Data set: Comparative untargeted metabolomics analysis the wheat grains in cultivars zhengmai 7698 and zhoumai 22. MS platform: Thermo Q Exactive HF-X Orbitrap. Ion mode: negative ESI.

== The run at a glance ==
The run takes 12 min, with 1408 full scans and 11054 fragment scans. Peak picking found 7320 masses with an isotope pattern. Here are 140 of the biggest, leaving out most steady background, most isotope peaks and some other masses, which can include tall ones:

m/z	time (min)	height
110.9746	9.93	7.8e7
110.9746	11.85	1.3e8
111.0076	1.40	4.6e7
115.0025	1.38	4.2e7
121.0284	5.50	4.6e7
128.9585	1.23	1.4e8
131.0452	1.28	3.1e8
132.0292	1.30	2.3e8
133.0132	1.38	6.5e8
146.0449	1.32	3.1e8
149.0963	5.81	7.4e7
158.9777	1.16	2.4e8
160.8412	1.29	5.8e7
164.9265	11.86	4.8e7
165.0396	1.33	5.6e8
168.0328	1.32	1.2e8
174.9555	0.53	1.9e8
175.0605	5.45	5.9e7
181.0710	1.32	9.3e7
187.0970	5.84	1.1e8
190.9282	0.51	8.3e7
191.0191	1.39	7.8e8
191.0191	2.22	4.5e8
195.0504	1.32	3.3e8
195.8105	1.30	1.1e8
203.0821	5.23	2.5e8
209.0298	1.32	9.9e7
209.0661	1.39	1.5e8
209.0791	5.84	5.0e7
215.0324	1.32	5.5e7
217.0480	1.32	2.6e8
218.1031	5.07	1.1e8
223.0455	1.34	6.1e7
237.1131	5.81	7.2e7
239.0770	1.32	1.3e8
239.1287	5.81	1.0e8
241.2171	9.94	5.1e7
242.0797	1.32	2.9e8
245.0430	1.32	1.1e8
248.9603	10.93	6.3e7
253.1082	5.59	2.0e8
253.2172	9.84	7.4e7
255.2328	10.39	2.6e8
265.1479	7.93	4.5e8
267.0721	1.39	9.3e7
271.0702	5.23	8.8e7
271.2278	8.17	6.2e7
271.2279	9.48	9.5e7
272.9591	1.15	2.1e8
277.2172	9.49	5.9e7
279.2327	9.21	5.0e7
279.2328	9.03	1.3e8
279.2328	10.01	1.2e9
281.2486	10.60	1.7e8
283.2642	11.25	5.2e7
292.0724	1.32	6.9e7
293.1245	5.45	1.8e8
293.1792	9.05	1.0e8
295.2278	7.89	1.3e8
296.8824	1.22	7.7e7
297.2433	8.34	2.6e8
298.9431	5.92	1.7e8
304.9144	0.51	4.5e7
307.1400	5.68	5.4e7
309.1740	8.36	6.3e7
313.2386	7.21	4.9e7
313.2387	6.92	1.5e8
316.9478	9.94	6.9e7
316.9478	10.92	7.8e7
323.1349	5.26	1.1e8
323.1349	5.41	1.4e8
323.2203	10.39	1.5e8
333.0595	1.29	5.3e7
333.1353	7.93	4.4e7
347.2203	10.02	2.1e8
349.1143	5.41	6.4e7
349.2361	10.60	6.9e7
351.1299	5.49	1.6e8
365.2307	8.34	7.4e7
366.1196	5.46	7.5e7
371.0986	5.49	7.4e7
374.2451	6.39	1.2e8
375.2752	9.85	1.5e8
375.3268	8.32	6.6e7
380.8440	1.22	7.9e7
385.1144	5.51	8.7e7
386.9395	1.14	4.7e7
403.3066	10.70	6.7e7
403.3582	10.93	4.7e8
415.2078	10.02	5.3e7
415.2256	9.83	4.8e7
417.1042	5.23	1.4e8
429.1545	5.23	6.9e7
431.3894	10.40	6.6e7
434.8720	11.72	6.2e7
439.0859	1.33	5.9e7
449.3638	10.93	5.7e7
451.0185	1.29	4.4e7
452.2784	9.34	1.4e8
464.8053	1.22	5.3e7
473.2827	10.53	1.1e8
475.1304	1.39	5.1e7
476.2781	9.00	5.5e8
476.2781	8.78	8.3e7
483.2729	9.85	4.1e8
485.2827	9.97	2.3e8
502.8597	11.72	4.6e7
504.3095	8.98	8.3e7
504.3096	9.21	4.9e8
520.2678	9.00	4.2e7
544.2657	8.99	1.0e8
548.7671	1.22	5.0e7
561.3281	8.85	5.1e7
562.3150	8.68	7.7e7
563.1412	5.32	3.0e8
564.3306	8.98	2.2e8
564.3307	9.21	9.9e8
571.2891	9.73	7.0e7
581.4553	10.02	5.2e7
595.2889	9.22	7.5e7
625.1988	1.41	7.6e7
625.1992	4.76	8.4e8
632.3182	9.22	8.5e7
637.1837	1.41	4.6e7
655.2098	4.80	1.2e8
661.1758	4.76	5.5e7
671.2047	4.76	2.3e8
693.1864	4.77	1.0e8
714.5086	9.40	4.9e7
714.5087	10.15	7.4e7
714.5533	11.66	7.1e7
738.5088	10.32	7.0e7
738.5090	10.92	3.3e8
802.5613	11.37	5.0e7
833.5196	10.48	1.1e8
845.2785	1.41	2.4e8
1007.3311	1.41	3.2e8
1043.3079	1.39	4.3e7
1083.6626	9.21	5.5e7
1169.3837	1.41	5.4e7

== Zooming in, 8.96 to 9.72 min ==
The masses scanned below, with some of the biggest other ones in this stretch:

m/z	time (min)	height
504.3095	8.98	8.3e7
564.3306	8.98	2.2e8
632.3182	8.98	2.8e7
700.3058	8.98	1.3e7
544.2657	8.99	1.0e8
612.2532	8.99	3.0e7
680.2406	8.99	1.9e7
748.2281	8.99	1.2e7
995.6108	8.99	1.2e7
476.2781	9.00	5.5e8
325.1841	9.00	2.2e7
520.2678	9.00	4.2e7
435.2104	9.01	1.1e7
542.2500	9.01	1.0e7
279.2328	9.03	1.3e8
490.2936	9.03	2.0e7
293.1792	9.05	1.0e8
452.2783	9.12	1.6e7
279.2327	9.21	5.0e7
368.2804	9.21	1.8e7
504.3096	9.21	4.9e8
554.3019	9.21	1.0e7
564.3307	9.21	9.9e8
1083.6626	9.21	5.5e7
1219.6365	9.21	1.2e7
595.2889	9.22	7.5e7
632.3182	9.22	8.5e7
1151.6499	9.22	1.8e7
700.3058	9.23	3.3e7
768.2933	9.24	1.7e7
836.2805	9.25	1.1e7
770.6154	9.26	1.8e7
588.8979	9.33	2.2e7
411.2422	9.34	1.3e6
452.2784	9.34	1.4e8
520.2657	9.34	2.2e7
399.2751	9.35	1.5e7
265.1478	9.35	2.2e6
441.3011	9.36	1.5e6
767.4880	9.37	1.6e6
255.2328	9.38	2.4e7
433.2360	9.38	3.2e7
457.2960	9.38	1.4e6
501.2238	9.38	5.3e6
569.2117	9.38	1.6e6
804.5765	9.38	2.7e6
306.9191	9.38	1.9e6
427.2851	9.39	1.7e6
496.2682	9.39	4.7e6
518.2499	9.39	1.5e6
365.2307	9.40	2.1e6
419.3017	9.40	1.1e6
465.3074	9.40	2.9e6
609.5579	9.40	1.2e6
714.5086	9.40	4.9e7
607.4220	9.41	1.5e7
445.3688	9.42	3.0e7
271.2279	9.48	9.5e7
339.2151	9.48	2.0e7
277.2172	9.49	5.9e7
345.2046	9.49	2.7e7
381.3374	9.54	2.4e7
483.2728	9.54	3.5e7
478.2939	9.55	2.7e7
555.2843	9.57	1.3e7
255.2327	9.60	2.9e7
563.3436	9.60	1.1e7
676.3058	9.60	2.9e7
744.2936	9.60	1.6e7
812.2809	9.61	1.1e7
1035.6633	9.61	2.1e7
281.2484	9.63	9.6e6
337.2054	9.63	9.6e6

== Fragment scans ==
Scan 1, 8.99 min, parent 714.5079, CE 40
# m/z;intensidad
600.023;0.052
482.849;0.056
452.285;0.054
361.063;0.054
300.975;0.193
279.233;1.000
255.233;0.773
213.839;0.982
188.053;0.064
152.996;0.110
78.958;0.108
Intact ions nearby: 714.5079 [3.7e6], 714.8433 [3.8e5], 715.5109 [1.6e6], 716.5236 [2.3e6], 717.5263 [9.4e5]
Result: Composition C39H73NO8P-; not identified further.

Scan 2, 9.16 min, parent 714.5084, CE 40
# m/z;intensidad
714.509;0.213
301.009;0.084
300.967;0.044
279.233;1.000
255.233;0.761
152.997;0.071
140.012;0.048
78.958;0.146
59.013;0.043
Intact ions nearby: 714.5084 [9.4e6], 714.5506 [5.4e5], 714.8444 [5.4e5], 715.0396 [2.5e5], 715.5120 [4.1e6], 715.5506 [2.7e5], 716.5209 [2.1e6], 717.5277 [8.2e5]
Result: Composition C39H73NO8P-; not identified further. This scan alone may not settle the call.

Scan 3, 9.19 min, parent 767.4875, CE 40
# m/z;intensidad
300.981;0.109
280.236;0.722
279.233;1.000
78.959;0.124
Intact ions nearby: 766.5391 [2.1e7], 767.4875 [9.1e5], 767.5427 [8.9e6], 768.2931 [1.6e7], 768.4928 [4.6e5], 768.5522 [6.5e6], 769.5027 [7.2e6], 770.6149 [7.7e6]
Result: Composition C42H72O10P-; not identified further. The spectrum may be mixed.

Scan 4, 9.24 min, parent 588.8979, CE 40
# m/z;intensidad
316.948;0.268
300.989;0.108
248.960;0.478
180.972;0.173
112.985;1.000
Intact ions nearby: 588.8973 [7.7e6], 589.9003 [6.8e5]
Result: Likely inorganic or metal-containing ion. Estimated probability 0.80.

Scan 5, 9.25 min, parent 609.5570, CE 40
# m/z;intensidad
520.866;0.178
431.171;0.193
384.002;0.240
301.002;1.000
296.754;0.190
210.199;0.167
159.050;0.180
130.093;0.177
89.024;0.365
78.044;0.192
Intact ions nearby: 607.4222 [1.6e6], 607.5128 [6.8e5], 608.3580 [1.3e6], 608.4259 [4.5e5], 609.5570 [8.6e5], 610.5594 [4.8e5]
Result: Likely inorganic or metal-containing ion. This scan alone may not settle the call. Estimated probability 0.78.

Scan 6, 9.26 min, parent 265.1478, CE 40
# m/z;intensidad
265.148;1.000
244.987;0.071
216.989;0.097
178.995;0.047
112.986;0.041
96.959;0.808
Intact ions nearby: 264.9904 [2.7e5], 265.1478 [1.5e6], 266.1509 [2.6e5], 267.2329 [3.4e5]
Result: Tentative formulas, best first: C12H25O4S-, score 0.11. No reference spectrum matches.

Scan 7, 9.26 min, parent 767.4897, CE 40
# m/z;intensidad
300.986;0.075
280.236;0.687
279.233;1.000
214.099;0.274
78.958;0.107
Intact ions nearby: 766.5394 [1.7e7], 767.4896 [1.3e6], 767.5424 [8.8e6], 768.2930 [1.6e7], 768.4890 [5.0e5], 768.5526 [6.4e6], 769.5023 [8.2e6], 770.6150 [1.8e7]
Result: Composition C42H72O10P-; not identified further. The spectrum may be mixed.

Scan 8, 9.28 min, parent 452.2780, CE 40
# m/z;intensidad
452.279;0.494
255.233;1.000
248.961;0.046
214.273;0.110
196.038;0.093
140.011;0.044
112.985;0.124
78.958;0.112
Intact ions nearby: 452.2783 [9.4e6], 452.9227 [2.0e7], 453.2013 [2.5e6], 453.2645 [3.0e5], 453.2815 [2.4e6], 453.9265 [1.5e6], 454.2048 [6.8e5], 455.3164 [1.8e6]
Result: Tentative composition C21H43NO7P-. This scan alone may not settle the call. The spectrum may be mixed.

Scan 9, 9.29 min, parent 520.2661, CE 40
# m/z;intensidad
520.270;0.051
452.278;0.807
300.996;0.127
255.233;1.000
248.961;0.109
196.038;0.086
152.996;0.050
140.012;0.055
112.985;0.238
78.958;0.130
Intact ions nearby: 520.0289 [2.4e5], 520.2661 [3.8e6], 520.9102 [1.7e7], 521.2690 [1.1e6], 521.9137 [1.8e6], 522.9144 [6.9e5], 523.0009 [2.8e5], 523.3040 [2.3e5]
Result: Tentative composition C22H44NNaO9P-. Another ion of the same compound would help confirm this. The spectrum may be mixed.

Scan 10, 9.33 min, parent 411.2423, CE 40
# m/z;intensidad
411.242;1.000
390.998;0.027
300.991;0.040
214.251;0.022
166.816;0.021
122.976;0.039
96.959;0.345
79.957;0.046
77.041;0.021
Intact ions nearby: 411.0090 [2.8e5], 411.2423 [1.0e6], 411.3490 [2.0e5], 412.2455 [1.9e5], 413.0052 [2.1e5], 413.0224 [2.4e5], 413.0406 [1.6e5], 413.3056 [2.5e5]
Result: Tentative composition C19H38O7P-. What was isolated is the M+2 isotope of that ion.

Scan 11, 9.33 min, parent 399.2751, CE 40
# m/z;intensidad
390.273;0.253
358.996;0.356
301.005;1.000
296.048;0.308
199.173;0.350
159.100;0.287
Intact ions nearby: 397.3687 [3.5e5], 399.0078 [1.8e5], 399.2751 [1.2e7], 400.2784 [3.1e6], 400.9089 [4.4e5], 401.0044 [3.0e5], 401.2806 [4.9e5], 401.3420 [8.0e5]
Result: Tentative composition C22H39O6-. Much of the strong signal is not assigned to this ion.

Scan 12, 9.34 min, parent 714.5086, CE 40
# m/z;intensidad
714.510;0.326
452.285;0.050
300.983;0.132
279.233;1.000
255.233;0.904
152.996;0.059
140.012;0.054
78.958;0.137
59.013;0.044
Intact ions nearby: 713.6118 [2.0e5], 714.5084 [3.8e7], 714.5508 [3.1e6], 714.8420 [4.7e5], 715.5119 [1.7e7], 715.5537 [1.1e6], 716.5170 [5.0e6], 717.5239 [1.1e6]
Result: Composition C39H73NO8P-; not identified further. This scan alone may not settle the call.

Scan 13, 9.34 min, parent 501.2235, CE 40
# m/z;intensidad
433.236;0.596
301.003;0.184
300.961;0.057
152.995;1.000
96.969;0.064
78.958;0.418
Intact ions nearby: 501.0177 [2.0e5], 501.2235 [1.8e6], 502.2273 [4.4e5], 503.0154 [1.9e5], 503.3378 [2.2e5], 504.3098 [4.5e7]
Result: Probably LPA 18:2, C21H39O7P, as [M-H+HCOONa]-. Another ion of the same compound would help confirm this. Estimated probability 0.71.
Peak formulas, by exact mass: 78.958: O3P-; 96.969: H2O4P-

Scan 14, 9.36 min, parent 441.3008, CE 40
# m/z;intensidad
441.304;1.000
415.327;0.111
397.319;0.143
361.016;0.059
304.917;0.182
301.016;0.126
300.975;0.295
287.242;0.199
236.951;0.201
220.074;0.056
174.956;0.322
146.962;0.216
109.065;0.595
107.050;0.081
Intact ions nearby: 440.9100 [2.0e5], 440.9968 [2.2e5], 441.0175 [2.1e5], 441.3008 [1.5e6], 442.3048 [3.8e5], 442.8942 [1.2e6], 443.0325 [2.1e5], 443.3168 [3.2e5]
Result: No confident formula. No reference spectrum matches.

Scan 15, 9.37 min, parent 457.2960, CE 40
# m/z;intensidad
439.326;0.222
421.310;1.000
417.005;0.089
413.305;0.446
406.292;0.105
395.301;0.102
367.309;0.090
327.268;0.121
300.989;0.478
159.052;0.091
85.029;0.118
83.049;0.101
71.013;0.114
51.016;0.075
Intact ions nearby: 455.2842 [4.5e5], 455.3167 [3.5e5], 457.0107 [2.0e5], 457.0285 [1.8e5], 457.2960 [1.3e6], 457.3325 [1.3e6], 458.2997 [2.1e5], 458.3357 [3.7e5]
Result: No confident formula. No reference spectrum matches. The spectrum may be mixed.

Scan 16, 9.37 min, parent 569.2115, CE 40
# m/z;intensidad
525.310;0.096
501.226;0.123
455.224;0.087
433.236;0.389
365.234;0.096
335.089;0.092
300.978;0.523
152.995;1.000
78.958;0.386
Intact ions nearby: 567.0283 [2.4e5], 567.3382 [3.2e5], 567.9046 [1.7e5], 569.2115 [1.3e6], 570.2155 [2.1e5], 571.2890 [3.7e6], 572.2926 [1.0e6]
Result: Tentative formulas, best first: C22H38N2O13P-, score 0.37. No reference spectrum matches.

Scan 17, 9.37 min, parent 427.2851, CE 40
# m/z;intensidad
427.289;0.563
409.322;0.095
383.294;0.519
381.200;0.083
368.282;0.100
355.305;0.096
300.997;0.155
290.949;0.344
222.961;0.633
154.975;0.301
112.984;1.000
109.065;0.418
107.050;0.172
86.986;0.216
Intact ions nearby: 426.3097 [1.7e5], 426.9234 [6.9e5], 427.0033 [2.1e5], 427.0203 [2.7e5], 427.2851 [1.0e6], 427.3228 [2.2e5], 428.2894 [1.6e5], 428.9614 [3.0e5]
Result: No confident formula. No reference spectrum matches. The spectrum may be mixed.

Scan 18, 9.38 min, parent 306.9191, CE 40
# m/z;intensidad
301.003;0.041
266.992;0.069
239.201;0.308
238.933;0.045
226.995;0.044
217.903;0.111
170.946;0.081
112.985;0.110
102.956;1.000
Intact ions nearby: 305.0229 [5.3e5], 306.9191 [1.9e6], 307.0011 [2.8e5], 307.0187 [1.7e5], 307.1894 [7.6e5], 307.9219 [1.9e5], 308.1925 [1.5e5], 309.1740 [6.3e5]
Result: Reads as salt cluster ion (C4H4O8ClNa4-). Estimated probability 0.94.

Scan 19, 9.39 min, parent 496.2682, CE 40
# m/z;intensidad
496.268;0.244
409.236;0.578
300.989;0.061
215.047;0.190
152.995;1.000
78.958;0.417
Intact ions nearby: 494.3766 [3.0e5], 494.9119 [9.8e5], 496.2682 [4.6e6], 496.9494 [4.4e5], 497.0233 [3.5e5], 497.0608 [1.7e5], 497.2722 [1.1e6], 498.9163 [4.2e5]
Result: LPS 16:0, C22H44NO9P, [M-H]- (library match). Belongs to lysophosphatidylserine.
Peak formulas, by exact mass: 78.958: O3P-; 152.995: C3H6O5P-; 496.268: C22H43NO9P- (precursor)

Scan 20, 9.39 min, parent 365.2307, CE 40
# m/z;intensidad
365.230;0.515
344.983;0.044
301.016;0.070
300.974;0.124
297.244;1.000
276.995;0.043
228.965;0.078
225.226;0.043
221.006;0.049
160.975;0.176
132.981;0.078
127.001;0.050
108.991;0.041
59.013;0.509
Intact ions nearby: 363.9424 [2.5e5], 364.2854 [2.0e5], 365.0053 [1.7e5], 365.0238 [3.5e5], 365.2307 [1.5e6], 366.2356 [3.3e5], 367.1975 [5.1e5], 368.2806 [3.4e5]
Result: Tentative composition C19H34NaO5-. Another ion of the same compound would help confirm this.

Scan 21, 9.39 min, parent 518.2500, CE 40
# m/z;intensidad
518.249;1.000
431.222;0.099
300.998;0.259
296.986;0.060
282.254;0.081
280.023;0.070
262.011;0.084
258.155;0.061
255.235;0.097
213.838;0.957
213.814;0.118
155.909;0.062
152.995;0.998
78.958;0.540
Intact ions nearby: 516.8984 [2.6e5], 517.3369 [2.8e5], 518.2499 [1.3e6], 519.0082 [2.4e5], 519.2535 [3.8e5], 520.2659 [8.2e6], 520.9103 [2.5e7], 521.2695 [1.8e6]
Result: Appears at about the same time as scan 19, and the two masses fit one molecule, C22H44NO9P, as [M-H]- there and [M+Na-2H]- here. Probably LPS 16:0, C22H44NO9P, as [M+Na-2H]-. Another ion of the same compound would help confirm this. Estimated probability 0.81.
Peak formulas, by exact mass: 78.958: O3P-; 518.249: C22H42NNaO9P- (precursor)

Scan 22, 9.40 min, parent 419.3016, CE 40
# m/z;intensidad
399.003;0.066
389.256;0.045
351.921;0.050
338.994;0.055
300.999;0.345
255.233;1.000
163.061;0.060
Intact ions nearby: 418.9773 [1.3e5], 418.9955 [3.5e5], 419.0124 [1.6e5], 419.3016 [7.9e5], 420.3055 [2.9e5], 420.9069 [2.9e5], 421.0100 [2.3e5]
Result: Tentative composition C22H43O7-.

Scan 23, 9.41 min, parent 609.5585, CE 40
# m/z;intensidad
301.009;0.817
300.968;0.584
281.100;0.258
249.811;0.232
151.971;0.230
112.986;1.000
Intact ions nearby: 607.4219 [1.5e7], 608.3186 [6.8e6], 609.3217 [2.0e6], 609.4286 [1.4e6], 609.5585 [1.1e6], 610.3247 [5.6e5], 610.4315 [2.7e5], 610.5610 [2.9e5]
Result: Likely inorganic or metal-containing ion. Estimated probability 0.80. The spectrum may be mixed.

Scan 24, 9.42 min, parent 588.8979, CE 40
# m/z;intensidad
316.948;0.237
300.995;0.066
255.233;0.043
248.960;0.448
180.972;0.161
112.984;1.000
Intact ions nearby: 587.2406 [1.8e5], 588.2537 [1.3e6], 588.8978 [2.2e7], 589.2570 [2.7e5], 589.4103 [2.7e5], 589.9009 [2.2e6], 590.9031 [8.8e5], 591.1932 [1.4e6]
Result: Likely inorganic or metal-containing ion. Estimated probability 0.80.

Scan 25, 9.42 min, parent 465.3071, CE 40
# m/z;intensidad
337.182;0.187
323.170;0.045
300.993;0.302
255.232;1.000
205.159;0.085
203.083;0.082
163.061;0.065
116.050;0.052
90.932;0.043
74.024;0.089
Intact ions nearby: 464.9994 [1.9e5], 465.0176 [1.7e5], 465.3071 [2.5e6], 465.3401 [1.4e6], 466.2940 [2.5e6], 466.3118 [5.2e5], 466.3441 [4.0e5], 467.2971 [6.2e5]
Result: No confident formula. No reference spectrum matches.

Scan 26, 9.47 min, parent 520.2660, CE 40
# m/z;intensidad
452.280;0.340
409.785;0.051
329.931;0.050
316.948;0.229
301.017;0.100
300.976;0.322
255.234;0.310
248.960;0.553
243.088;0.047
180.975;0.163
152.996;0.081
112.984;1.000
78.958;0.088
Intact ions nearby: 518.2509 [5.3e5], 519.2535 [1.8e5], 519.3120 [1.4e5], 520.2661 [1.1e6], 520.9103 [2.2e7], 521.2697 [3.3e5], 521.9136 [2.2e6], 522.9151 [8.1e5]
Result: Tentative composition C22H44NNaO9P-. Another ion of the same compound would help confirm this. The spectrum may be mixed.

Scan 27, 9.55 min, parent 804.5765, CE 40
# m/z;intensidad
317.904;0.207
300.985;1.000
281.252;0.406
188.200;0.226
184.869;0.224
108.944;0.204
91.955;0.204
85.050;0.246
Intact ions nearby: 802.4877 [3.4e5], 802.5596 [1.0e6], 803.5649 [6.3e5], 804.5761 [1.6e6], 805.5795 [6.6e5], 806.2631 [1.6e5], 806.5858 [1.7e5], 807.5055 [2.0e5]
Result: Composition C43H83NO10P-; not identified further.

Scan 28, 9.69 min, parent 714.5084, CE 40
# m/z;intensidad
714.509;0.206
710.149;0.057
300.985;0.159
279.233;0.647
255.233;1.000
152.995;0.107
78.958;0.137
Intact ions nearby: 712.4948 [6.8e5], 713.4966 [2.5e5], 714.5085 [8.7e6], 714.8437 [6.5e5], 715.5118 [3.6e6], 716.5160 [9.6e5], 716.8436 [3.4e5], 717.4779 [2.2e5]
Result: Composition C39H73NO8P-; not identified further. This scan alone may not settle the call.

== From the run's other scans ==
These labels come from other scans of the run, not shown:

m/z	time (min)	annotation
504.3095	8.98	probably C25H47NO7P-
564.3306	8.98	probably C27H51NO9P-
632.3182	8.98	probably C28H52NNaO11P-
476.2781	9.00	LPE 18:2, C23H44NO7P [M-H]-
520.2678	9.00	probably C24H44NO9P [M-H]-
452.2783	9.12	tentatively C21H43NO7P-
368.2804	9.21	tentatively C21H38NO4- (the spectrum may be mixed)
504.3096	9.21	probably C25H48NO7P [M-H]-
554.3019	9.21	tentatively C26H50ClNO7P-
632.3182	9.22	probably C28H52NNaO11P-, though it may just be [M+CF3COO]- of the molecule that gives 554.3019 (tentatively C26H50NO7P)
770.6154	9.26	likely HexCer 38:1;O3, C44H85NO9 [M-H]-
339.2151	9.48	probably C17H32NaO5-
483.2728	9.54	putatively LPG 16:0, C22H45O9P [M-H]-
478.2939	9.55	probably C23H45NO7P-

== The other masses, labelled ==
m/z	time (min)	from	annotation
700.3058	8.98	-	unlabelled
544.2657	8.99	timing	probably [M-H+HCOONa]- of the molecule that gives 476.2781 (LPE 18:2)
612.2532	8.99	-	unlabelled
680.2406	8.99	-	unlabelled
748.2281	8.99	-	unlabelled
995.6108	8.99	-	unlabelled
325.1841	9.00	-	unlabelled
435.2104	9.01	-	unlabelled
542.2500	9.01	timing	probably [M+Na-2H]- of the molecule that gives 520.2678 (C24H44NO9P)
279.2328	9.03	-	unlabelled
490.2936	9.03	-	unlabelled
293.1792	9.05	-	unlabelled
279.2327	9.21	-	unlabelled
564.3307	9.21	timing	probably [M+HCOO]- of the molecule that gives 554.3019 (tentatively C26H50NO7P)
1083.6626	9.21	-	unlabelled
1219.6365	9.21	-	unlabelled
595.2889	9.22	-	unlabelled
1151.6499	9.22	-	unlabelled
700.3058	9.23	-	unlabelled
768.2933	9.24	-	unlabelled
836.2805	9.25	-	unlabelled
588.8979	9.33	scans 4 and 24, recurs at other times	probably an inorganic or metal-containing ion (perhaps background, or a peak's tail)
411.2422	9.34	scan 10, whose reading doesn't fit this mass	unlabelled
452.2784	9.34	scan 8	tentatively C21H43NO7P- (the spectrum may be mixed)
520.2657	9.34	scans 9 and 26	tentatively C22H44NNaO9P- (the spectrum may be mixed)
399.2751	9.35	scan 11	tentatively C22H39O6- (the spectrum may be mixed)
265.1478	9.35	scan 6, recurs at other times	unlabelled (perhaps background, or a peak's tail)
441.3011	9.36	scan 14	unlabelled
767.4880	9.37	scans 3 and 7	probably C42H72O10P- (the spectrum may be mixed)
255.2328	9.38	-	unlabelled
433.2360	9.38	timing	probably [M-H]- of the molecule that gives 501.2238 (likely LPA 18:2)
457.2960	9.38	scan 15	unlabelled
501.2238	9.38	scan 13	likely LPA 18:2, C21H39O7P [M-H+HCOONa]-
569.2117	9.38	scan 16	unlabelled
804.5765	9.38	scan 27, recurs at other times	probably C43H83NO10P- (perhaps background, or a peak's tail)
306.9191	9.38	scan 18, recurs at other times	probably a salt cluster ion (perhaps background, or a peak's tail)
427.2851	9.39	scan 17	unlabelled
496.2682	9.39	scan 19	putatively LPS 16:0, C22H44NO9P [M-H]-
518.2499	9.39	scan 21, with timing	probably [M+Na-2H]- of the molecule that gives 496.2682 (putatively LPS 16:0)
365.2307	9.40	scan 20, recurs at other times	tentatively C19H34NaO5- (perhaps background, or a peak's tail)
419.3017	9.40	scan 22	tentatively C22H43O7-
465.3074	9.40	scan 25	unlabelled
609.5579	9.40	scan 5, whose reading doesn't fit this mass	unlabelled
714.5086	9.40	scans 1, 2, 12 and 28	probably C39H73NO8P-
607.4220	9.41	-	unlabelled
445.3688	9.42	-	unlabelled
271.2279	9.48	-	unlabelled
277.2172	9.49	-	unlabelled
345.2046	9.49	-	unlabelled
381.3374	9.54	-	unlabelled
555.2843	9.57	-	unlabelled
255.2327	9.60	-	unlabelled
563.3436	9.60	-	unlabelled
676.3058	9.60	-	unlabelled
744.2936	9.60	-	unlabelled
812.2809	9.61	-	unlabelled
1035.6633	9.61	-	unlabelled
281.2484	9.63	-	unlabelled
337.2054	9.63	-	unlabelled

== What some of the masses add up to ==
- At 9.00 min, 2 masses probably come from one molecule, LPE 18:2 (C23H44NO7P): 476.2781 [M-H]- and 544.2657 [M-H+HCOONa]-.
- At 9.00 min, 2 masses probably come from one molecule, C24H44NO9P: 520.2678 [M-H]- and 542.2500 [M+Na-2H]-.
- At 9.21 min, 2 masses probably come from one molecule, C26H50NO7P: 554.3019 [M+Cl]- and 564.3307 [M+HCOO]-.
- At 9.38 min, 2 masses probably come from one molecule, likely LPA 18:2 (C21H39O7P): 501.2238 [M-H+HCOONa]- and 433.2360 [M-H]-.
- At 9.39 min, 2 masses probably come from one molecule, putatively LPS 16:0 (C22H44NO9P): 496.2682 [M-H]- and 518.2499 [M+Na-2H]-.